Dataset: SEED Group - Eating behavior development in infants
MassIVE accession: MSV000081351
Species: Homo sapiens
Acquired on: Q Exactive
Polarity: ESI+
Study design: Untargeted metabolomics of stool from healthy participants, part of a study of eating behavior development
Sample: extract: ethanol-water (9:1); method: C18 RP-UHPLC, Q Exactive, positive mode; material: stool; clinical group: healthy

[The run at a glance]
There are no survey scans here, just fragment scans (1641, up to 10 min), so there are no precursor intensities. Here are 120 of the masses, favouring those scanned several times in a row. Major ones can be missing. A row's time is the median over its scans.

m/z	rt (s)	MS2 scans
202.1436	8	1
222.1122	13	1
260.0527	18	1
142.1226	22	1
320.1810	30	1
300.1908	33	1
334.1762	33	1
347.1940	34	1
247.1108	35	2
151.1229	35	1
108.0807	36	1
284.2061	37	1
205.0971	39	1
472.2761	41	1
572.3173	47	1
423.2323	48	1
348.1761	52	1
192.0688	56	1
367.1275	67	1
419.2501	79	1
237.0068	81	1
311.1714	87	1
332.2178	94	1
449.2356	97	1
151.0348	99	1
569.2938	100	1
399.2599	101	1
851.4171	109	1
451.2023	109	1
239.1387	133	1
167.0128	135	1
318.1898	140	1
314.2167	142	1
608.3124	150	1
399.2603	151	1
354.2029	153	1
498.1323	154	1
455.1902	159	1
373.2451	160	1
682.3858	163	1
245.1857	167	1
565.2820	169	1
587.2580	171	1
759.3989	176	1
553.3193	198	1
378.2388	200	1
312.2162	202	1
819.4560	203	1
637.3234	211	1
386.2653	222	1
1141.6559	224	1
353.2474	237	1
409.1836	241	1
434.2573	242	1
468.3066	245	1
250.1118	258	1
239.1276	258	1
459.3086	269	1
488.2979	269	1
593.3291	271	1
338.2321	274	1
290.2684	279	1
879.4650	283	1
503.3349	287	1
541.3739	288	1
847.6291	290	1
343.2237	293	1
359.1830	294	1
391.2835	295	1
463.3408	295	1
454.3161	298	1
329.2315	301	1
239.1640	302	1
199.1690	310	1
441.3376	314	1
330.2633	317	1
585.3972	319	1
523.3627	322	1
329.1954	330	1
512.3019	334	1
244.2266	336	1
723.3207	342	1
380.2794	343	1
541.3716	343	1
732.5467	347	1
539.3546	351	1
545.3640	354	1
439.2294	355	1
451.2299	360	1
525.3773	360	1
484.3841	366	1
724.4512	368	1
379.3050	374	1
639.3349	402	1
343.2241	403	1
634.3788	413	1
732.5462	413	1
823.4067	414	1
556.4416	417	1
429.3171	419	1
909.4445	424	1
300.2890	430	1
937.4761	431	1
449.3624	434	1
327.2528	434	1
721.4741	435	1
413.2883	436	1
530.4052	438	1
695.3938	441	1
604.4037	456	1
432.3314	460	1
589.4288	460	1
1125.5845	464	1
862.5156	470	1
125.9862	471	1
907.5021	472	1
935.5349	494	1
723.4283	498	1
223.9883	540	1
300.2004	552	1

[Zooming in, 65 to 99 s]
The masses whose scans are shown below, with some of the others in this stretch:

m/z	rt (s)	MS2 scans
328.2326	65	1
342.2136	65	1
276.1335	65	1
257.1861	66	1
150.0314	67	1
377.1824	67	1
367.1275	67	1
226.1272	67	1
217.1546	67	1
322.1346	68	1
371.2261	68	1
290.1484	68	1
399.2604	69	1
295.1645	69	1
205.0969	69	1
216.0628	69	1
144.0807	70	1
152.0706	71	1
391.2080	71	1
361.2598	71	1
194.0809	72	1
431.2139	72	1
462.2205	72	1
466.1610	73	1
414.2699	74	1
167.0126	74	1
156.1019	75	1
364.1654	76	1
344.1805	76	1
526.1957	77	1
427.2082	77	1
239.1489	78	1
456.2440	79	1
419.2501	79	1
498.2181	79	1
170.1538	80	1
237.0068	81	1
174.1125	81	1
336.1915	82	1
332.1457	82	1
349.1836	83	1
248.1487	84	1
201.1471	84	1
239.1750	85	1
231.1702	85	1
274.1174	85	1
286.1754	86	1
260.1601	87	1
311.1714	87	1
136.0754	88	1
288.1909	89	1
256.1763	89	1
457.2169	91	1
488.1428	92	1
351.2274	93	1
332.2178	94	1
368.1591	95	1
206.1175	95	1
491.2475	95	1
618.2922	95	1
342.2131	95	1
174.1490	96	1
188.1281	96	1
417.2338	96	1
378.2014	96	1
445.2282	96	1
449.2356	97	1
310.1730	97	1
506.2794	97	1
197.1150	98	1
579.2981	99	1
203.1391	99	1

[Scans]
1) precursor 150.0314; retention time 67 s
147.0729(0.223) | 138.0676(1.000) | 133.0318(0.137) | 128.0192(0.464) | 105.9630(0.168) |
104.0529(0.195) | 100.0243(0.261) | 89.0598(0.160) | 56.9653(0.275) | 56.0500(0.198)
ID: By mass alone: 89.0598 C4H9O2+, 56.0500 C3H6N+. Commonly read as 89.0598 (polyethylene glycol unit), though other structures fit. No confident formula. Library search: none.

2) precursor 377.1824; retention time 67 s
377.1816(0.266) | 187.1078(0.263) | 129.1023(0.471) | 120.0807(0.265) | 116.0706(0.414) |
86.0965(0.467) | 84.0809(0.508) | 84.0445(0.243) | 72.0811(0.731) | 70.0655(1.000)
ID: By mass alone: 129.1023 C6H13N2O+, 120.0807 C8H10N+, 116.0706 C5H10NO2+, 86.0965 C5H12N+, 84.0809 C5H10N+, 84.0445 C4H6NO+, 72.0811 C4H10N+, 70.0655 C4H8N+. Commonly read as 120.0807 (phenylalanine immonium), 86.0965 (leucine or isoleucine immonium), 84.0809 (lysine or pipecolate immonium), though other structures fit. Candidate ion formulas, none certain: C18H25N4O5+ 0.10. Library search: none.

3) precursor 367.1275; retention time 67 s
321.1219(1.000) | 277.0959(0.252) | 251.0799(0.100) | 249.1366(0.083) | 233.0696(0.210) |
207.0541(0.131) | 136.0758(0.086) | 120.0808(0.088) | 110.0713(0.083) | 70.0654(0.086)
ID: Precursor loses CH2O2 to 321.1219. Candidate ion formulas, none certain: C12H23N4O7S+ 0.52. The first would be C12H22N4O7S as [M+H]+. If C12H23N4O7S+: fragments: 321.1219 C11H21N4O5S+, 277.0959 C9H17N4O4S+, 251.0799 C7H15N4O4S+, 233.0696 C7H13N4O3S+, 207.0541 C5H11N4O3S+, 136.0758 C8H10NO+, 120.0808 C8H10N+, 110.0713 C5H8N3+, 70.0654 C4H8N+. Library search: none.

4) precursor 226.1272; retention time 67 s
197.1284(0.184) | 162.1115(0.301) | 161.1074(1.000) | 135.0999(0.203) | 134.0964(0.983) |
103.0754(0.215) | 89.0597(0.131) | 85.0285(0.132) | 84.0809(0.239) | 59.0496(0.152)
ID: By mass alone: 134.0964 C9H12N+, 103.0754 C5H11O2+, 89.0597 C4H9O2+, 84.0809 C5H10N+, 59.0496 C3H7O+. Commonly read as 84.0809 (lysine or pipecolate immonium), though other structures fit. No confident formula. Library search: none.

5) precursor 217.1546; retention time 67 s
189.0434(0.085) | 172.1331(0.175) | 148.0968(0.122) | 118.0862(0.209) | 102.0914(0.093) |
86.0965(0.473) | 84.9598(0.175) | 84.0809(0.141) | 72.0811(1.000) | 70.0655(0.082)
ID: Ion C10H21N2O3+, likely [M+H]+ of C10H20N2O3; structure open. (p = 0.92).
Fragment ions: 172.1331 C9H18NO2+ (CH3NO lost) | 148.0968 C6H14NO3+ (C4H7N lost) | 118.0862 C5H12NO2+ (C5H9NO lost) | 102.0914 C5H12NO+ (C5H9NO2 lost) | 86.0965 C5H12N+ (C5H9NO3 lost) | 84.0809 C5H10N+ (C5H11NO3 lost) | 72.0811 C4H10N+ (C6H11NO3 lost) | 70.0655 C4H8N+ (C6H13NO3 lost)

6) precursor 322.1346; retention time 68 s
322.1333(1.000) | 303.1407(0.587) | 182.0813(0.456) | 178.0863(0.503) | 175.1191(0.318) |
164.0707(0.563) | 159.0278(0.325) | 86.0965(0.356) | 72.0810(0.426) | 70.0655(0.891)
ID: By mass alone: 86.0965 C5H12N+, 72.0810 C4H10N+, 70.0655 C4H8N+. Commonly read as 86.0965 (leucine or isoleucine immonium), 70.0655 (proline immonium), though other structures fit. No confident formula. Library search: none.

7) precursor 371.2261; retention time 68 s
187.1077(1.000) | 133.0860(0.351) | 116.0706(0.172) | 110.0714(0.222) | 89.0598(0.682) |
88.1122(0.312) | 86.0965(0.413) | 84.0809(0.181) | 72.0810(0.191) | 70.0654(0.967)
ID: Tentative composition C17H31N4O5+. (p = 0.59).
Fragment ions: 187.1077 C8H15N2O3+ (C9H16N2O2 lost) | 116.0706 C5H10NO2+ | 110.0714 C5H8N3+ | 88.1122 C5H14N+ | 86.0965 C5H12N+ | 84.0809 C5H10N+ | 72.0810 C4H10N+ | 70.0654 C4H8N+

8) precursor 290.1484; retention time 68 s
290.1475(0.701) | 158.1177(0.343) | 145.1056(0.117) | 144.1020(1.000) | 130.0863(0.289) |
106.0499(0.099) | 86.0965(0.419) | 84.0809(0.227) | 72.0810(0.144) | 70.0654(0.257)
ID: By mass alone: 158.1177 C8H16NO2+, 144.1020 C7H14NO2+, 130.0863 C6H12NO2+, 106.0499 C3H8NO3+, 86.0965 C5H12N+, 84.0809 C5H10N+, 72.0810 C4H10N+, 70.0654 C4H8N+. Commonly read as 86.0965 (leucine or isoleucine immonium), 84.0809 (lysine or pipecolate immonium), 70.0654 (proline immonium), though other structures fit. No confident formula. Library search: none.

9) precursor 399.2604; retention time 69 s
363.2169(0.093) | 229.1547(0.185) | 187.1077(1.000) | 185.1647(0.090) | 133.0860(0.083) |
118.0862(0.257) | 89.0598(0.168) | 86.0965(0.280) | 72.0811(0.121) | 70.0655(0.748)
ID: Ion C19H35N4O5+, likely [M+H]+ of C19H34N4O5; structure open. (p = 0.94). Likely class: Polypeptides.
Ranked candidates for C19H34N4O5 [M+H]+: 0.06 CC(C)CC(N)C(=O)NC(C(=O)N1CCCC1C(=O)NC(C)C(=O)O)C(C)C (in silico) | 0.04 CCC(C)C(N)C(=O)NC(C(=O)N1CCCC1C(=O)NC(C)C(=O)O)C(C)C (in silico) | 0.04 CCC(C)C(NC(=O)C(N)C(C)C)C(=O)N1CCCC1C(=O)NC(C)C(=O)O (in silico) | 0.86 other
Fragment ions: 229.1547 C11H21N2O3+ (C8H14N2O2 lost) | 187.1077 C8H15N2O3+ | 185.1647 C10H21N2O+ | 118.0862 C5H12NO2+ | 86.0965 C5H12N+ | 72.0811 C4H10N+ | 70.0655 C4H8N+

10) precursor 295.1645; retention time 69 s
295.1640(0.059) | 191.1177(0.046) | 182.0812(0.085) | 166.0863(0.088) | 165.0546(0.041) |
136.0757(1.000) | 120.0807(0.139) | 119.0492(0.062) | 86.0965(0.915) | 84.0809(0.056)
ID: [M+H]+ of C15H22N2O4; probably Ile-Tyr, CCC(C)C(N)C(=O)NC(Cc1ccc(O)cc1)C(=O)O or a near isomer. (p = 0.75).
Fragment ions: 295.1640 precursor | 191.1177 C11H15N2O+ (C4H8O3 lost) | 182.0812 C9H12NO3+ (C6H11NO lost) | 166.0863 C9H12NO2+ (C6H11NO2 lost) | 165.0546 C9H9O3+ (C6H14N2O lost) | 136.0757 C8H10NO+ (C7H13NO3 lost) | 120.0807 C8H10N+ (C7H13NO4 lost) | 119.0492 C8H7O+ (C7H16N2O3 lost) | 86.0965 C5H12N+ | 84.0809 C5H10N+

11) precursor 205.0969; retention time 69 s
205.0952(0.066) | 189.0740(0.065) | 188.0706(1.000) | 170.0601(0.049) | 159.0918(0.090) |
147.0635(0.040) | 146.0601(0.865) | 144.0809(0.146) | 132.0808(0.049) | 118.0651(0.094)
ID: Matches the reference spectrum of Tryptophan. Formula C11H12N2O2, ion [M+H]+, structure NC(Cc1c[nH]c2ccccc12)C(=O)O. The spectrum does not separate it from O=C(O)CNCc1c[nH]c2ccccc12.
Fragment ions: 205.0952 precursor | 188.0706 C11H10NO2+ (NH3 lost) | 170.0601 C11H8NO+ (H2O + NH3 lost) | 159.0918 C10H11N2+ (CH2O2 lost) | 146.0601 C9H8NO+ (C2H5NO lost) | 144.0809 C10H10N+ (CH3NO2 lost) | 132.0808 C9H10N+ (C2H3NO2 lost) | 118.0651 C8H8N+ (C3H5NO2 lost)

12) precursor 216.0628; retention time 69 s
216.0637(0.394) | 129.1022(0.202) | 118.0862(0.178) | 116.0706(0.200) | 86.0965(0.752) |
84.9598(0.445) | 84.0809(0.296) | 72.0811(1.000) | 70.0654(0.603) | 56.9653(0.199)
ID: Composition C10H11NNaO3+; not identified further. This ion alone may not settle the call.

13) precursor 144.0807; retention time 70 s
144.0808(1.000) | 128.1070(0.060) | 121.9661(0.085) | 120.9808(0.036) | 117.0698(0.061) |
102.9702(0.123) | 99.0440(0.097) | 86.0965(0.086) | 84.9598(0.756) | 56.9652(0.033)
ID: Tentative composition C10H10N+. May be an in-source fragment.

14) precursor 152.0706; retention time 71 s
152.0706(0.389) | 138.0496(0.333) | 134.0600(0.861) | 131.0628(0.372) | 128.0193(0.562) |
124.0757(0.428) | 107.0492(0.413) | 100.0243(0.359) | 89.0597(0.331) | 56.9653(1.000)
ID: Composition C8H10NO2+; not identified further. Much of the strong signal is not assigned to this ion.

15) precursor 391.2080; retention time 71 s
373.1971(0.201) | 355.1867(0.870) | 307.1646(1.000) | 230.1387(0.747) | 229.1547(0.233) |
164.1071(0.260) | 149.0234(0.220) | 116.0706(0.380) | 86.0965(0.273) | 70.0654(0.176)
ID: Ion C17H31N2O8+, likely [M+H]+ of C17H30N2O8; structure open. (p = 0.97).
Ranked candidates for C17H30N2O8 [M+H]+: 0.15 CC(C)CC(NCC(=O)C(O)C(O)C(O)CO)C(=O)N1CCCC1C(=O)O (in silico) | 0.85 other
Fragment ions: 373.1971 C17H29N2O7+ (H2O lost) | 355.1867 C17H27N2O6+ (2 H2O lost) | 307.1646 C16H23N2O4+ | 230.1387 C11H20NO4+ (C6H11NO4 lost) | 229.1547 C11H21N2O3+ (C6H10O5 lost) | 164.1071 C10H14NO+ | 149.0234 C8H5O3+ | 116.0706 C5H10NO2+ | 86.0965 C5H12N+ | 70.0654 C4H8N+

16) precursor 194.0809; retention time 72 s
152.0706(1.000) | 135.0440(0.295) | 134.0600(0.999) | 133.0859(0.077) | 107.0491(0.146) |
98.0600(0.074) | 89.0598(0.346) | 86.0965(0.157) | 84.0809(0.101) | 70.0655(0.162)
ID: Ion C10H12NO3+, likely [M+H]+ of C10H11NO3; structure open. (p = 0.79).
Ranked candidates for C10H11NO3 [M+H]+: 0.10 N-[2-(4-Hydroxyphenyl)-2-oxoethyl]acetamide, CC(=O)NCC(=O)c1ccc(O)cc1 | 0.90 other
Fragment ions: 152.0706 C8H10NO2+ (C2H2O lost) | 135.0440 C8H7O2+ (C2H5NO lost) | 134.0600 C8H8NO+ (C2H4O2 lost) | 107.0491 C7H7O+ (C3H5NO2 lost) | 98.0600 C5H8NO+ (C5H4O2 lost) | 89.0598 C4H9O2+ (C6H3NO lost) | 70.0655 C4H8N+ (C6H4O3 lost)

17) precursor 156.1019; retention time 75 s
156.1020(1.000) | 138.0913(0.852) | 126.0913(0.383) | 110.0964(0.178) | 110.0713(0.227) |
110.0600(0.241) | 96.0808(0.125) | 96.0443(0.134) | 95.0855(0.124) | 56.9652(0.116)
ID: Composition C8H14NO2+; not identified further. (p = 0.97).
Fragment ions: 156.1020 precursor | 138.0913 C8H12NO+ (H2O lost) | 126.0913 C7H12NO+ (CH2O lost) | 110.0964 C7H12N+ (CH2O2 lost) | 110.0600 C6H8NO+ (C2H6O lost) | 96.0808 C6H10N+ (C2H4O2 lost) | 96.0443 C5H6NO+ (C3H8O lost) | 95.0855 C7H11+ (CH3NO2 lost)

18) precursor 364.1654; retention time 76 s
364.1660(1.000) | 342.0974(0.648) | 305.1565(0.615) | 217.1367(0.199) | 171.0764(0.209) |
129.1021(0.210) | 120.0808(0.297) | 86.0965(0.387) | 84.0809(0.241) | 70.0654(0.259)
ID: By mass alone: 171.0764 C7H11N2O3+, 129.1021 C6H13N2O+, 120.0808 C8H10N+, 86.0965 C5H12N+, 84.0809 C5H10N+, 70.0654 C4H8N+. Commonly read as 120.0808 (phenylalanine immonium), 86.0965 (leucine or isoleucine immonium), 84.0809 (lysine or pipecolate immonium), though other structures fit. No confident formula. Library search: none.

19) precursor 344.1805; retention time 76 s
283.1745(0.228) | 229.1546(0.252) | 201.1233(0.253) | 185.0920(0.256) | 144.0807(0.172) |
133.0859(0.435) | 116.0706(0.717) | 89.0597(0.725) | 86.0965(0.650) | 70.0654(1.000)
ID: Ion C15H26N3O6+, likely [M+H]+ of C15H25N3O6; structure open. (p = 0.96).
Fragment ions: 229.1546 C11H21N2O3+ (C4H5NO3 lost) | 201.1233 C9H17N2O3+ (C6H9NO3 lost) | 185.0920 C8H13N2O3+ (C7H13NO3 lost) | 144.0807 C10H10N+ | 133.0859 C6H13O3+ | 116.0706 C5H10NO2+ | 89.0597 C4H9O2+ | 86.0965 C5H12N+ | 70.0654 C4H8N+

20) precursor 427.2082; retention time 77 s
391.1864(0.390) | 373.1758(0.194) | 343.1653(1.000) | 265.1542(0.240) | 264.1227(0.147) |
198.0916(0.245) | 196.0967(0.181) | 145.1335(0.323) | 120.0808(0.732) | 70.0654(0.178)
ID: Ion C20H31N2O8+, likely [M+H]+ of C20H30N2O8; structure open. (p = 0.98).
Ranked candidates for C20H30N2O8 [M+H]+: 0.13 CC(C)C(NC(=O)C(Cc1ccccc1)NCC(=O)C(O)C(O)C(O)CO)C(=O)O (in silico) | 0.87 other
Fragment ions: 391.1864 C20H27N2O6+ (2 H2O lost) | 373.1758 C20H25N2O5+ (3 H2O lost) | 343.1653 C19H23N2O4+ | 265.1542 C14H21N2O3+ (C6H10O5 lost) | 264.1227 C14H18NO4+ (C6H13NO4 lost) | 198.0916 C13H12NO+ | 196.0967 C10H14NO3+ | 145.1335 C7H17N2O+ | 120.0808 C8H10N+ | 70.0654 C4H8N+

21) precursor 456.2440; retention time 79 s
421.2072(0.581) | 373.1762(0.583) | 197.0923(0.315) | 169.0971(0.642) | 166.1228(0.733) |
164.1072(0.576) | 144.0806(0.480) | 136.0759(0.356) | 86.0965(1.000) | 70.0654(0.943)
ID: Tentative composition C20H34N5O7+. The call may need more than this one scan. (p = 0.66).
Fragment ions: 421.2072 C20H29N4O6+ (H2O + NH3 lost) | 197.0923 C9H13N2O3+ | 169.0971 C8H13N2O2+ | 166.1228 C10H16NO+ | 164.1072 C10H14NO+ | 144.0806 C10H10N+ | 136.0759 C8H10NO+ | 86.0965 C5H12N+ | 70.0654 C4H8N+

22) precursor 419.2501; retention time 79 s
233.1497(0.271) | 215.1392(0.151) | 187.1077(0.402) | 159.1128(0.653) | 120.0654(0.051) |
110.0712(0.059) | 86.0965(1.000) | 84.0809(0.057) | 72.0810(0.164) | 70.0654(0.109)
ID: Ion C18H35N4O7+, likely [M+H]+ of C18H34N4O7; structure open. (p = 0.99).
Fragment ions: 233.1497 C10H21N2O4+ (C8H14N2O3 lost) | 215.1392 C10H19N2O3+ | 187.1077 C8H15N2O3+ | 159.1128 C7H15N2O2+ | 120.0654 C4H10NO3+ | 110.0712 C5H8N3+ | 86.0965 C5H12N+ | 84.0809 C5H10N+ | 72.0810 C4H10N+ | 70.0654 C4H8N+

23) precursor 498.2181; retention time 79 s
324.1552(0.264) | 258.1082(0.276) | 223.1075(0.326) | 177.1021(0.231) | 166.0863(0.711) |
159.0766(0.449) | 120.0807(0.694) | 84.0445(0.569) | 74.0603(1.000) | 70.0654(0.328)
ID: Tentative composition C21H32N5O9+. (p = 0.55).
Fragment ions: 324.1552 C15H22N3O5+ (C6H10N2O4 lost) | 258.1082 C10H16N3O5+ | 223.1075 C11H15N2O3+ | 177.1021 C10H13N2O+ | 166.0863 C9H12NO2+ | 159.0766 C6H11N2O3+ | 120.0807 C8H10N+ | 84.0445 C4H6NO+ | 74.0603 C3H8NO+ | 70.0654 C4H8N+

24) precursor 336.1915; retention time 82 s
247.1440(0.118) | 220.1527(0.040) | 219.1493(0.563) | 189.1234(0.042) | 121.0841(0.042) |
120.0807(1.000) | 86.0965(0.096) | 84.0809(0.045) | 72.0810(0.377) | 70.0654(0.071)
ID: Ion C17H26N3O4+, likely [M+H]+ of C17H25N3O4; structure open. (p = 1.00).
Ranked candidates for C17H25N3O4 [M+H]+: 0.45 Phe-Val-Ala, CC(NC(=O)C(NC(=O)C(N)Cc1ccccc1)C(C)C)C(=O)O | 0.08 Phe-Ala-Val, CC(NC(=O)C(N)Cc1ccccc1)C(=O)NC(C(=O)O)C(C)C | 0.47 other
Fragment ions: 247.1440 C14H19N2O2+ (C3H7NO2 lost) | 219.1493 C13H19N2O+ (C4H7NO3 lost) | 189.1234 C8H17N2O3+ (C9H9NO lost) | 120.0807 C8H10N+ | 86.0965 C5H12N+ | 84.0809 C5H10N+ | 72.0810 C4H10N+ | 70.0654 C4H8N+

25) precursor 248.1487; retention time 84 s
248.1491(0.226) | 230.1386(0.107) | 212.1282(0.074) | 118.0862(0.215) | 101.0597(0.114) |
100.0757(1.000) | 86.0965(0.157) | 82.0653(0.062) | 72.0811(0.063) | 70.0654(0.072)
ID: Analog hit: Hopantenic acid | CC(C)(CO)C(O)C(=O)NCCCC(=O)O | [M+H]+ | delta +14.0157 | +CH2. Ion C11H22NO5+, neutral C11H21NO5. The scaffold is a hypothesis.
Fragment ions: 248.1491 precursor | 230.1386 C11H20NO4+ (H2O lost) | 212.1282 C11H18NO3+ (2 H2O lost) | 118.0862 C5H12NO2+ (C6H10O3 lost) | 101.0597 C5H9O2+ (C6H13NO3 lost) | 100.0757 C5H10NO+ (C6H12O4 lost)

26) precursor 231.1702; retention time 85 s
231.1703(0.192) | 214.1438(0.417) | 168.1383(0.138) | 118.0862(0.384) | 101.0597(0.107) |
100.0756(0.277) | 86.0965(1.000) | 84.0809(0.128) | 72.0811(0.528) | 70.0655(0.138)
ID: Ion C11H23N2O3+, likely [M+H]+ of C11H22N2O3; structure open. (p = 0.95).
Ranked candidates for C11H22N2O3 [M+H]+: 0.36 2-(5-aminopentanoylamino)-4-methylpentanoic acid, CC(C)CC(NC(=O)CCCCN)C(=O)O | 0.64 other
Fragment ions: 231.1703 precursor | 214.1438 C11H20NO3+ (NH3 lost) | 168.1383 C10H18NO+ (CH5NO2 lost) | 118.0862 C5H12NO2+ (C6H11NO lost) | 101.0597 C5H9O2+ (C6H14N2O lost) | 100.0756 C5H10NO+ (C6H13NO2 lost) | 86.0965 C5H12N+ (C6H11NO3 lost) | 84.0809 C5H10N+ (C6H13NO3 lost) | 72.0811 C4H10N+ (C7H13NO3 lost) | 70.0655 C4H8N+ (C7H15NO3 lost)

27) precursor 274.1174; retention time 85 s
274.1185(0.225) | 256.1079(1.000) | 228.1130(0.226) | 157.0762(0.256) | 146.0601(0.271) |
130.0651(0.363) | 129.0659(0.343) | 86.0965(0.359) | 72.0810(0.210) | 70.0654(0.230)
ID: Ion C14H16N3O3+, likely [M+H]+ of C14H15N3O3; structure open. (p = 0.95).
Ranked candidates for C14H15N3O3 [M+H]+: 0.32 CC1NC(=O)C2CC3(O)c4ccccc4NC3N2C1=O | 0.68 other
Fragment ions: 274.1185 precursor | 256.1079 C14H14N3O2+ (H2O lost) | 228.1130 C13H14N3O+ (CH2O2 lost) | 157.0762 C10H9N2+ (C4H7NO3 lost) | 146.0601 C9H8NO+ (C5H8N2O2 lost) | 130.0651 C9H8N+ (C5H8N2O3 lost) | 129.0659 C5H9N2O2+ (C9H7NO lost) | 72.0810 C4H10N+ | 70.0654 C4H8N+

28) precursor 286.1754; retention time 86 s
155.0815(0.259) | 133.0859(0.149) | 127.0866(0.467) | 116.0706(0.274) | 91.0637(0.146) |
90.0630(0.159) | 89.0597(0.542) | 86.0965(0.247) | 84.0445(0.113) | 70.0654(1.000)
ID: Ion C13H24N3O4+, likely [M+H]+ of C13H23N3O4; structure open. (p = 0.93).
Ranked candidates for C13H23N3O4 [M+H]+: 0.07 Gly-Pro-Ile, CCC(C)C(NC(=O)C1CCCN1C(=O)CN)C(=O)O | 0.07 Gly-Pro-Leu, CC(C)CC(NC(=O)C1CCCN1C(=O)CN)C(=O)O | 0.86 other
Fragment ions: 155.0815 C7H11N2O2+ (C6H13NO2 lost) | 133.0859 C6H13O3+ (C7H11N3O lost) | 127.0866 C6H11N2O+ (C7H13NO3 lost) | 116.0706 C5H10NO2+ (C8H14N2O2 lost) | 89.0597 C4H9O2+ (C9H15N3O2 lost) | 86.0965 C5H12N+ | 84.0445 C4H6NO+ | 70.0654 C4H8N+

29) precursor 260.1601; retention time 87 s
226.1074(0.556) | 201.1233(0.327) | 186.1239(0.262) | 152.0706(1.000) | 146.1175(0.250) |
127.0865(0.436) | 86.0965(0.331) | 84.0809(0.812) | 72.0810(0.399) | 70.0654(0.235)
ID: Ion C11H22N3O4+, likely [M+H]+ of C11H21N3O4; structure open. (p = 0.96).
Ranked candidates for C11H21N3O4 [M+H]+: 0.20 CCOC(=O)C(NC(=O)C(N)CC(N)=O)C(C)C (in silico) | 0.80 other
Fragment ions: 201.1233 C9H17N2O3+ (C2H5NO lost) | 186.1239 C8H16N3O2+ (C3H6O2 lost) | 152.0706 C8H10NO2+ | 146.1175 C7H16NO2+ (C4H6N2O2 lost) | 127.0865 C6H11N2O+ (C5H11NO3 lost) | 86.0965 C5H12N+ (C6H10N2O4 lost) | 84.0809 C5H10N+ (C6H12N2O4 lost) | 72.0810 C4H10N+ (C7H12N2O4 lost) | 70.0654 C4H8N+ (C7H14N2O4 lost)

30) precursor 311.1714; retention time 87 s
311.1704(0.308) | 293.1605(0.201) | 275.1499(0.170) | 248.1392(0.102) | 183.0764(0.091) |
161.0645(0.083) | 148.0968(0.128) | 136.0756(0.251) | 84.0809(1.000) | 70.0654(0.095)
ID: Tentative composition C14H23N4O4+. (p = 0.76).
Fragment ions: 311.1704 precursor | 293.1605 C14H21N4O3+ (H2O lost) | 275.1499 C14H19N4O2+ (2 H2O lost) | 248.1392 C13H18N3O2+ (CH5NO2 lost) | 183.0764 C8H11N2O3+ (C6H12N2O lost) | 148.0968 C6H14NO3+ (C8H9N3O lost) | 136.0756 C8H10NO+ (C6H13N3O3 lost) | 84.0809 C5H10N+ | 70.0654 C4H8N+

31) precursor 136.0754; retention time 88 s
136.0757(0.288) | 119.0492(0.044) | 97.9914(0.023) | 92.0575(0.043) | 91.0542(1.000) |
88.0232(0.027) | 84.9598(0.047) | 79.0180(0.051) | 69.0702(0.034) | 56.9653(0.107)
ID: Composition C8H10NO+; not identified further. (p = 1.00).
Fragment ions: 136.0757 precursor | 119.0492 C8H7O+ (NH3 lost) | 91.0542 C7H7+ (CH3NO lost) | 79.0180 C5H3O+ (C3H7N lost)

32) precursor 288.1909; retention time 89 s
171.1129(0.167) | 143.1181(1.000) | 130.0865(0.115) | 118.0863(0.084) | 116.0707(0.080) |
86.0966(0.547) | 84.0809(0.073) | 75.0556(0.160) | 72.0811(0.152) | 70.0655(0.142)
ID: Ion C13H26N3O4+, likely [M+H]+ of C13H25N3O4; structure open. (p = 0.96).
Ranked candidates for C13H25N3O4 [M+H]+: 0.23 Gly-Ile-Val, CCC(C)C(NC(=O)CN)C(=O)NC(C(=O)O)C(C)C | 0.07 Gly-Leu-Val, CC(C)CC(NC(=O)CN)C(=O)NC(C(=O)O)C(C)C | 0.70 other
Fragment ions: 171.1129 C8H15N2O2+ (C5H11NO2 lost) | 143.1181 C7H15N2O+ (C6H11NO3 lost) | 130.0865 C6H12NO2+ (C7H14N2O2 lost) | 118.0863 C5H12NO2+ (C8H14N2O2 lost) | 116.0707 C5H10NO2+ (C8H16N2O2 lost) | 86.0966 C5H12N+ | 84.0809 C5H10N+ | 75.0556 C2H7N2O+ | 72.0811 C4H10N+ | 70.0655 C4H8N+

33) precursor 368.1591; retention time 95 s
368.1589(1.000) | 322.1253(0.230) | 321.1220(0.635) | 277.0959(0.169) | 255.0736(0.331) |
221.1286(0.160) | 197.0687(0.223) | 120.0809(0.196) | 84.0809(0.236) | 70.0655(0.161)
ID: Precursor loses C3H9NO2 to 277.0959. By mass alone: 120.0809 C8H10N+, 84.0809 C5H10N+, 70.0655 C4H8N+. Commonly read as 120.0809 (phenylalanine immonium), 84.0809 (lysine or pipecolate immonium), 70.0655 (proline immonium), though other structures fit. No confident formula. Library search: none.

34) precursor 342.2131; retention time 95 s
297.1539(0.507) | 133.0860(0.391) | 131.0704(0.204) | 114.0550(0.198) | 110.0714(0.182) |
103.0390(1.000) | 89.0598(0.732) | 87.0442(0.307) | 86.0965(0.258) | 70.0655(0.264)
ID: Composition C14H32NO8+; not identified further. (p = 0.98).
Fragment ions: 297.1539 C12H25O8+ (C2H7N lost) | 133.0860 C6H13O3+ | 131.0704 C6H11O3+ | 103.0390 C4H7O3+ | 89.0598 C4H9O2+ | 87.0442 C4H7O2+

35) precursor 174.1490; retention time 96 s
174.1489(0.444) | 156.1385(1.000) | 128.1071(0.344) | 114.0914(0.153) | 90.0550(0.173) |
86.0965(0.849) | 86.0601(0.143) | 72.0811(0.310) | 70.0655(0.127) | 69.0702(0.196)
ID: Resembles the [M+H]+ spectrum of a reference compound (CCCC(=O)NCCCCCN, m/z 173.1648); the precursor differs by +O -HN. Ion C9H20NO2+, neutral C9H19NO2. The scaffold is a hypothesis.
Fragment ions: 174.1489 precursor | 156.1385 C9H18NO+ (H2O lost) | 128.1071 C7H14NO+ (C2H6O lost) | 114.0914 C6H12NO+ (C3H8O lost) | 86.0965 C5H12N+ (C4H8O2 lost) | 86.0601 C4H8NO+ (C5H12O lost) | 72.0811 C4H10N+ (C5H10O2 lost) | 70.0655 C4H8N+ (C5H12O2 lost) | 69.0702 C5H9+ (C4H11NO2 lost)

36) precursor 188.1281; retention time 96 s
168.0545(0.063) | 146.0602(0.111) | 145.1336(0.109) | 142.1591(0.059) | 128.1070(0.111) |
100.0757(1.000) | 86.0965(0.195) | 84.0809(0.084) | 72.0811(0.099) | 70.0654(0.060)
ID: Ion C9H18NO3+, likely [M+H]+ of C9H17NO3; structure open. (p = 0.98).
Fragment ions: 128.1070 C7H14NO+ (C2H4O2 lost) | 100.0757 C5H10NO+ (C4H8O2 lost) | 86.0965 C5H12N+ (C4H6O3 lost) | 84.0809 C5H10N+ (C4H8O3 lost) | 72.0811 C4H10N+ (C5H8O3 lost) | 70.0654 C4H8N+ (C5H10O3 lost)

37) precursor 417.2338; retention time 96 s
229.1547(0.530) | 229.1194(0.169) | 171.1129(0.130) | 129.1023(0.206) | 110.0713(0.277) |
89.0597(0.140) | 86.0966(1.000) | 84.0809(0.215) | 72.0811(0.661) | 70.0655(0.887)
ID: Ion C18H33N4O7+, likely [M+H]+ of C18H32N4O7; structure open. (p = 0.95).
Fragment ions: 229.1547 C11H21N2O3+ (C7H12N2O4 lost) | 229.1194 C10H17N2O4+ (C8H16N2O3 lost) | 171.1129 C8H15N2O2+ | 129.1023 C6H13N2O+ | 110.0713 C5H8N3+ | 89.0597 C4H9O2+ | 86.0966 C5H12N+ | 84.0809 C5H10N+ | 72.0811 C4H10N+ | 70.0655 C4H8N+

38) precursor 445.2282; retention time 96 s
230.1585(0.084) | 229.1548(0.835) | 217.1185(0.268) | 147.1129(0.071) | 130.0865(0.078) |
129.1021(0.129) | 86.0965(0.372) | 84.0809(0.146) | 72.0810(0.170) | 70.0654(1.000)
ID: Ion C19H33N4O8+, likely [M+H]+ of C19H32N4O8; structure open. (p = 0.93).
Fragment ions: 229.1548 C11H21N2O3+ | 217.1185 C9H17N2O4+ | 147.1129 C6H15N2O2+ | 130.0865 C6H12NO2+ | 129.1021 C6H13N2O+ | 86.0965 C5H12N+ | 84.0809 C5H10N+ | 72.0810 C4H10N+ | 70.0654 C4H8N+

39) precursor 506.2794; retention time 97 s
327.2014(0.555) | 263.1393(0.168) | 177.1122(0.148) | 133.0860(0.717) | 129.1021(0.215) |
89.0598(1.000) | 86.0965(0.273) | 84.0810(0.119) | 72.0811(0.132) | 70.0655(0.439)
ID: Composition C20H44NO13+; not identified further. (p = 0.97).
Fragment ions: 327.2014 C14H31O8+ (C6H13NO5 lost) | 177.1122 C8H17O4+ | 133.0860 C6H13O3+ | 89.0598 C4H9O2+

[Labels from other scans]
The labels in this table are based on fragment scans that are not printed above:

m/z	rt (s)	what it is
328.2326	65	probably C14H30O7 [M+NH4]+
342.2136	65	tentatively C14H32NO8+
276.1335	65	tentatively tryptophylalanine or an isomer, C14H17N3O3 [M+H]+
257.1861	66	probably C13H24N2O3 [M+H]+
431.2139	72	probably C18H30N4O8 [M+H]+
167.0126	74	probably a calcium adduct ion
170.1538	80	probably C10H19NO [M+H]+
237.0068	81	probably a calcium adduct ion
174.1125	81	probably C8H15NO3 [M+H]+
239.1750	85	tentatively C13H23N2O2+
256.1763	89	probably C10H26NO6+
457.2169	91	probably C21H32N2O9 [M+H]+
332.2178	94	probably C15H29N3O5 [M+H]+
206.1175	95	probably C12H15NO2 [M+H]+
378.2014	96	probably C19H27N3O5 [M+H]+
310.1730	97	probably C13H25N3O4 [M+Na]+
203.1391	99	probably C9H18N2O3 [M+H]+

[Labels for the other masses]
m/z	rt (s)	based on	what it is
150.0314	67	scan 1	unknown
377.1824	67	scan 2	unknown
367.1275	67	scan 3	unknown
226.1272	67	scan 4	unknown
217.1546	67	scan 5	probably C10H20N2O3 [M+H]+
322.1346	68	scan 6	unknown
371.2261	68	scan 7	tentatively C17H31N4O5+
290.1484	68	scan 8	unknown
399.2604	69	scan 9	probably C19H34N4O5 [M+H]+
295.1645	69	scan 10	likely Ile-Tyr or an isomer, C15H22N2O4 [M+H]+
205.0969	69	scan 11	putatively Tryptophan or an isomer, C11H12N2O2 [M+H]+
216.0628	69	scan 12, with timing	probably [M+Na]+ of the molecule that gives 194.0809 (C10H11NO3)
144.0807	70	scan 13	tentatively C10H10N+
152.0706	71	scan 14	probably C8H10NO2+ (the spectrum may be mixed)
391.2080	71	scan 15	probably C17H30N2O8 [M+H]+
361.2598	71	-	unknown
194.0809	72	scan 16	probably C10H11NO3 [M+H]+
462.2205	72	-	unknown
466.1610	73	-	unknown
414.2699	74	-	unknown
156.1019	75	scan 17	C8H14NO2+
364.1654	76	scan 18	unknown
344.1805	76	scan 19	probably C15H25N3O6 [M+H]+
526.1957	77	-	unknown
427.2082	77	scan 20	probably C20H30N2O8 [M+H]+
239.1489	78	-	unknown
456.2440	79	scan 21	tentatively C20H34N5O7+
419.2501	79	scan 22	probably C18H34N4O7 [M+H]+
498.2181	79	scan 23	tentatively C21H32N5O9+
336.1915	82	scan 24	probably C17H25N3O4 [M+H]+
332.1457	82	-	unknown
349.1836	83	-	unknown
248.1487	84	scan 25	probably C11H21NO5 [M+H]+
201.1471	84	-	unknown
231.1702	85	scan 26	probably C11H22N2O3 [M+H]+
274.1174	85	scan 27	probably C14H15N3O3 [M+H]+
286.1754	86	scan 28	probably C13H23N3O4 [M+H]+
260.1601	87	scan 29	probably C11H21N3O4 [M+H]+
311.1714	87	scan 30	tentatively C14H23N4O4+
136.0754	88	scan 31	C8H10NO+
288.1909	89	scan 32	probably C13H25N3O4 [M+H]+
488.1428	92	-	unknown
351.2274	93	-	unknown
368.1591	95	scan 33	unknown
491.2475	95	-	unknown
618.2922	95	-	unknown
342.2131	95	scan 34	C14H32NO8+
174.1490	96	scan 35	probably C9H19NO2 [M+H]+
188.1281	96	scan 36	probably C9H17NO3 [M+H]+
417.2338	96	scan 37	probably C18H32N4O7 [M+H]+
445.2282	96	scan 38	probably C19H32N4O8 [M+H]+
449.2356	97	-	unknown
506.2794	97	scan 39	C20H44NO13+
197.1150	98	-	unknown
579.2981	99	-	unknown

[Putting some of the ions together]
- At 72 s, 2 masses probably come from one molecule, C10H11NO3: 194.0809 [M+H]+ and 216.0628 [M+Na]+.